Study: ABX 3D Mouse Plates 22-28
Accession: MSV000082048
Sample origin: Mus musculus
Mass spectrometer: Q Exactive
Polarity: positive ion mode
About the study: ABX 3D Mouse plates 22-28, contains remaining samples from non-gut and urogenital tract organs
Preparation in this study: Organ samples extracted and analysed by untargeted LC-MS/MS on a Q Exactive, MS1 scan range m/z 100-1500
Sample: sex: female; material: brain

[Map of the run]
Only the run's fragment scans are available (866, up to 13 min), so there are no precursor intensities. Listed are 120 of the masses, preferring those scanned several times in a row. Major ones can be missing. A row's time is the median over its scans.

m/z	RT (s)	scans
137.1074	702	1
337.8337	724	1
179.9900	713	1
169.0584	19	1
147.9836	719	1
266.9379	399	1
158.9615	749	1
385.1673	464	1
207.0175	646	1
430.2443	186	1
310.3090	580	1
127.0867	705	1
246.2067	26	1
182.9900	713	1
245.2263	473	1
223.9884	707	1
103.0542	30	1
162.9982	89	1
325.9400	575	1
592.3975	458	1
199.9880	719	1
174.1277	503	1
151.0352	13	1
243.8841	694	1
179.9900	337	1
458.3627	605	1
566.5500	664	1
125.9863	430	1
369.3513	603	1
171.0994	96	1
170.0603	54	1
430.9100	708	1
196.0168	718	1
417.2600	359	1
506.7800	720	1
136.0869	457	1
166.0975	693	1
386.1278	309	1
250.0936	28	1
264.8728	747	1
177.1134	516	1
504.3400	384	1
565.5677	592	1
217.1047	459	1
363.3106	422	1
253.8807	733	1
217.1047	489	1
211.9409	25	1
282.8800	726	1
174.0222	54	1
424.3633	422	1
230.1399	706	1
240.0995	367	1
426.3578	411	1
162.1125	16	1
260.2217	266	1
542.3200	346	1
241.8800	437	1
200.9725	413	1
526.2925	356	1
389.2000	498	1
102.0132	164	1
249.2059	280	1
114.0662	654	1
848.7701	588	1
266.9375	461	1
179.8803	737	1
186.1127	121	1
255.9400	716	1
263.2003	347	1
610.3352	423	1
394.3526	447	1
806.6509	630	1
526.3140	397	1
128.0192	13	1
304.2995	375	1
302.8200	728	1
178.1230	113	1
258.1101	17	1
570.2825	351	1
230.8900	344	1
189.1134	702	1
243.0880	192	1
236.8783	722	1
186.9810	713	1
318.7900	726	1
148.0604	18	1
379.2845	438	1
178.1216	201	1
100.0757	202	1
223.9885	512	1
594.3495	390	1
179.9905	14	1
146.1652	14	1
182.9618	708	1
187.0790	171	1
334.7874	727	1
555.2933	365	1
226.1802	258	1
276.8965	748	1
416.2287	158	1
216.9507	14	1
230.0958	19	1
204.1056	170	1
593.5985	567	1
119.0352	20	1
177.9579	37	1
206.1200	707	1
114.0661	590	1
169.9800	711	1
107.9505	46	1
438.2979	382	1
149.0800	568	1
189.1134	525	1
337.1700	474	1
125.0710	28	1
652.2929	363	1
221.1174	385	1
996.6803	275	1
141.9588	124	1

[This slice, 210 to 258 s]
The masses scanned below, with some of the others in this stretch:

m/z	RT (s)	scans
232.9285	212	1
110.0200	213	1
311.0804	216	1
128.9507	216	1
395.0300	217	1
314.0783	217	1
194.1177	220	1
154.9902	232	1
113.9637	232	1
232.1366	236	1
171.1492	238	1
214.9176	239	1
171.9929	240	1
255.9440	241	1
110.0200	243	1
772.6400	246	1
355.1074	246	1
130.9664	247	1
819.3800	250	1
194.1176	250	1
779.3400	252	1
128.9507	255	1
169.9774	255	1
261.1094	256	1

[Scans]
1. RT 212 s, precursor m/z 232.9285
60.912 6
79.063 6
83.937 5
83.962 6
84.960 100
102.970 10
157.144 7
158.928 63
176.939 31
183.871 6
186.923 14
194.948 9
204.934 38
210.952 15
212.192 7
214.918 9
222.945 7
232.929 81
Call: Reads as inorganic or metal-containing ion.

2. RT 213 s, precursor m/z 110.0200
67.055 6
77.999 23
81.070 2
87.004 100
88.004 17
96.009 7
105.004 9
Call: Reads as inorganic or metal-containing ion. A better scan would help confirm this.

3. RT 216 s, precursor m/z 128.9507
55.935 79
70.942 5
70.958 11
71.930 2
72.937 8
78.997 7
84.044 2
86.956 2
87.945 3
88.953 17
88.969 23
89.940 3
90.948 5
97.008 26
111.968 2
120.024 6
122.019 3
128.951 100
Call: Reads as inorganic or metal-containing ion.

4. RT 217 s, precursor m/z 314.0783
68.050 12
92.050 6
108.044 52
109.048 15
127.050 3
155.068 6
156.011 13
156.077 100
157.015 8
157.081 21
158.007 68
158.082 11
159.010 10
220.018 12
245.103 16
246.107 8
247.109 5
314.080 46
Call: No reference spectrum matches. No confident formula. Low-mass fragments fit 158.082 C7H12NO3+, 156.077 C6H10N3O2+, 108.044 C6H6NO+, 92.050 C6H6N+, 68.050 C4H6N+.

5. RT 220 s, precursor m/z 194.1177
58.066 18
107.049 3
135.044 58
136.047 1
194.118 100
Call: Tentatively (4-carboxyphenyl)methyl-trimethylazanium, C[N+](C)(C)Cc1ccc(C(=O)O)cc1 (C11H16NO2, [M]+).
Peaks: 58.066 = C3H8N+ (C8H8O2 lost); 107.049 = C7H7O+ (C4H9NO lost); 135.044 = C8H7O2+ (C3H9N lost); 194.118 = C11H16NO2+ precursor
Chance of each structure for C11H16NO2 [M]+: (4-carboxyphenyl)methyl-trimethylazanium, C[N+](C)(C)Cc1ccc(C(=O)O)cc1 (0.58); (3-carboxyphenyl)methyl-trimethylazanium, C[N+](C)(C)Cc1cccc(C(=O)O)c1 (0.06); other (0.36)

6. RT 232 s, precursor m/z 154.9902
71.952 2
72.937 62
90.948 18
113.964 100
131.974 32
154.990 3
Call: Reads as inorganic or metal-containing ion.

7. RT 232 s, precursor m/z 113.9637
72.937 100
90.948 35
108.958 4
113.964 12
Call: Likely iron adduct ion: FeC2H4NO+.

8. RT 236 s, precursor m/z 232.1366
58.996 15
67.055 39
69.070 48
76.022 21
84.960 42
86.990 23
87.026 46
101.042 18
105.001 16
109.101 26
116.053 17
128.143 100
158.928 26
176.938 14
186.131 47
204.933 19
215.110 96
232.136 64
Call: Tentatively 2-heptyl-1,3-thiazolidine-4-carboxylic acid, CCCCCCCC1NC(C(=O)O)CS1 (C11H21NO2S, [M+H]+). Likely class: Carboxylic acids and derivatives.
Peaks: 58.996 = C2H3S+ (C9H19NO2 lost); 67.055 = C5H7+ (C6H15NO2S lost); 69.070 = C5H9+ (C6H13NO2S lost); 76.022 = C2H6NS+ (C9H16O2 lost); 86.990 = C3H3OS+ (C8H19NO lost); 87.026 = C4H7S+ (C7H15NO2 lost); 101.042 = C5H9S+ (C6H13NO2 lost); 105.001 = C3H5O2S+ (C8H17N lost); 109.101 = C8H13+ (C3H9NO2S lost); 116.053 = C5H10NS+ (C6H12O2 lost); 128.143 = C8H18N+ (C3H4O2S lost); 186.131 = C10H20NS+ (CH2O2 lost); 215.110 = C11H19O2S+ (NH3 lost); 232.136 = C11H22NO2S+ precursor
Chance of each structure for C11H21NO2S [M+H]+: 2-heptyl-1,3-thiazolidine-4-carboxylic acid, CCCCCCCC1NC(C(=O)O)CS1 (0.52); 2-heptan-3-yl-1,3-thiazolidine-4-carboxylic acid, CCCCC(CC)C1NC(C(=O)O)CS1 (0.06); other (0.42)

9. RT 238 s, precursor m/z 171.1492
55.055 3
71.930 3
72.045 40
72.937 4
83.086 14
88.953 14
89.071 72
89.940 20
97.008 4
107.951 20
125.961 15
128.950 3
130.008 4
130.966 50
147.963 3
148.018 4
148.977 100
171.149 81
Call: Best ion formula, uncertain: C9H19N2O+. Much of the strong signal is not assigned to this ion.

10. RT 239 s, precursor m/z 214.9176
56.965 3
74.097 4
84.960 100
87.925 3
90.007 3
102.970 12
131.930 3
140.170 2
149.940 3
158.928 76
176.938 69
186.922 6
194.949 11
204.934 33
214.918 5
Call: Reads as inorganic or metal-containing ion.

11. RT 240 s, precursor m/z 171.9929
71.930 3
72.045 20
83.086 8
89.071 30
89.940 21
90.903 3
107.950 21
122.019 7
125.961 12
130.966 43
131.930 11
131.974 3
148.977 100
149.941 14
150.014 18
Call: Reads as inorganic or metal-containing ion.

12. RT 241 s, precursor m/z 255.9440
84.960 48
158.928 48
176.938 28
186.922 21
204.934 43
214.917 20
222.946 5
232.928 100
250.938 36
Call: Reads as inorganic or metal-containing ion.

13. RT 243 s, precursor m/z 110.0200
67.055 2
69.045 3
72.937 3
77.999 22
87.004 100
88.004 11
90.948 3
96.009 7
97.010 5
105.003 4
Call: Reads as inorganic or metal-containing ion. A better scan would help confirm this.

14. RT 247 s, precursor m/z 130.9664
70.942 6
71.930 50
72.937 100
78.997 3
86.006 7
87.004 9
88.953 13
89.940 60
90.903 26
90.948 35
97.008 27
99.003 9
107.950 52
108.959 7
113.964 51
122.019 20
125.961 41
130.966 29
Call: Reads as inorganic or metal-containing ion.

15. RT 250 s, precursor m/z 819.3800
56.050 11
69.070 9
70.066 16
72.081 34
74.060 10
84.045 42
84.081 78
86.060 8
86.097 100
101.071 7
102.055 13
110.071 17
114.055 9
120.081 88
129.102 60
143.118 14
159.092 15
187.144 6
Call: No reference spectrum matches. No confident formula. Low-mass fragments fit 159.092 C10H11N2+, 143.118 C7H15N2O+, 129.102 C6H13N2O+, 120.081 C8H10N+, 114.055 C5H8NO2+, 110.071 C5H8N3+, 102.055 C4H8NO2+, 101.071 C4H9N2O+, 86.097 C5H12N+, 86.060 C4H8NO+, 84.081 C5H10N+, 84.045 C4H6NO+, 74.060 C3H8NO+, 72.081 C4H10N+, 70.066 C4H8N+, 69.070 C5H9+, 56.050 C3H6N+. Commonly read as 120.081 (phenylalanine immonium), 110.071 (histidine immonium), 86.097 (leucine or isoleucine immonium), though other structures fit.

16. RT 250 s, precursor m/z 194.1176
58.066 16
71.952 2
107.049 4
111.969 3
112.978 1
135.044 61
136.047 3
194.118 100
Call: Tentatively (4-carboxyphenyl)methyl-trimethylazanium, C[N+](C)(C)Cc1ccc(C(=O)O)cc1 (C11H16NO2, [M]+).
Peaks: 58.066 = C3H8N+ (C8H8O2 lost); 107.049 = C7H7O+ (C4H9NO lost); 135.044 = C8H7O2+ (C3H9N lost); 194.118 = C11H16NO2+ precursor
Chance of each structure for C11H16NO2 [M]+: (4-carboxyphenyl)methyl-trimethylazanium, C[N+](C)(C)Cc1ccc(C(=O)O)cc1 (0.58); (3-carboxyphenyl)methyl-trimethylazanium, C[N+](C)(C)Cc1cccc(C(=O)O)c1 (0.06); other (0.36)

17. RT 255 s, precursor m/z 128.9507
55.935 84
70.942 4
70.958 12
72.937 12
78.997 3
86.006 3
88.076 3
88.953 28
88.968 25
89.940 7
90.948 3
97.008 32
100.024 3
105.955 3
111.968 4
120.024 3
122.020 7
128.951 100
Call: Reads as inorganic or metal-containing ion.

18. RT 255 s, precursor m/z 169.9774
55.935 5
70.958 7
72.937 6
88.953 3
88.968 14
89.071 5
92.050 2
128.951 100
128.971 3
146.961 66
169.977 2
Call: Reads as inorganic or metal-containing ion.

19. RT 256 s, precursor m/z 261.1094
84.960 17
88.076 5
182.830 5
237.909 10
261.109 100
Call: Reads as inorganic or metal-containing ion. A better scan would help confirm this.

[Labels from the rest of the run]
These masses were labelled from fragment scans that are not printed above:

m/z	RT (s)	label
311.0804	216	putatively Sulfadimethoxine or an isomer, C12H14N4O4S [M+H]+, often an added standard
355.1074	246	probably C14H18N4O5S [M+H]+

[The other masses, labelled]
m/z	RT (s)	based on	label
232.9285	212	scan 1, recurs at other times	probably an inorganic or metal-containing ion (perhaps background, or a peak's tail)
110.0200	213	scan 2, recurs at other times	probably an inorganic or metal-containing ion (perhaps background, or a peak's tail)
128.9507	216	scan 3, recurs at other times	probably an inorganic or metal-containing ion (perhaps background, or a peak's tail)
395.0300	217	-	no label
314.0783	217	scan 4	no label
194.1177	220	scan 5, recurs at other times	tentatively (4-carboxyphenyl)methyl-trimethylazanium, C11H16NO2 [M]+, usually a lab contaminant (perhaps background, or a peak's tail)
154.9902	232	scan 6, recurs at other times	probably an inorganic or metal-containing ion (perhaps background, or a peak's tail)
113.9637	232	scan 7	probably an iron adduct ion
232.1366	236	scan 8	tentatively 2-heptyl-1,3-thiazolidine-4-carboxylic acid, C11H21NO2S [M+H]+
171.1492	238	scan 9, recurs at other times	tentatively C9H19N2O+ (the spectrum may be mixed) (perhaps background, or a peak's tail)
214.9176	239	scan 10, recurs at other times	probably an inorganic or metal-containing ion (perhaps background, or a peak's tail)
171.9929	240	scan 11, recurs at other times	probably an inorganic or metal-containing ion (perhaps background, or a peak's tail)
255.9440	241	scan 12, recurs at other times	probably an inorganic or metal-containing ion (perhaps background, or a peak's tail)
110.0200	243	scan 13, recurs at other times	probably an inorganic or metal-containing ion (perhaps background, or a peak's tail)
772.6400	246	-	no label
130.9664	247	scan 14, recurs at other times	probably an inorganic or metal-containing ion (perhaps background, or a peak's tail)
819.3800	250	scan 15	no label
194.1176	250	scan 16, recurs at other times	tentatively (4-carboxyphenyl)methyl-trimethylazanium, C11H16NO2 [M]+, usually a lab contaminant (perhaps background, or a peak's tail)
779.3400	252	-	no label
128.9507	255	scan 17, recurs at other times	probably an inorganic or metal-containing ion (perhaps background, or a peak's tail)
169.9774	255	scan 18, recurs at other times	probably an inorganic or metal-containing ion (perhaps background, or a peak's tail)
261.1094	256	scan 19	probably an inorganic or metal-containing ion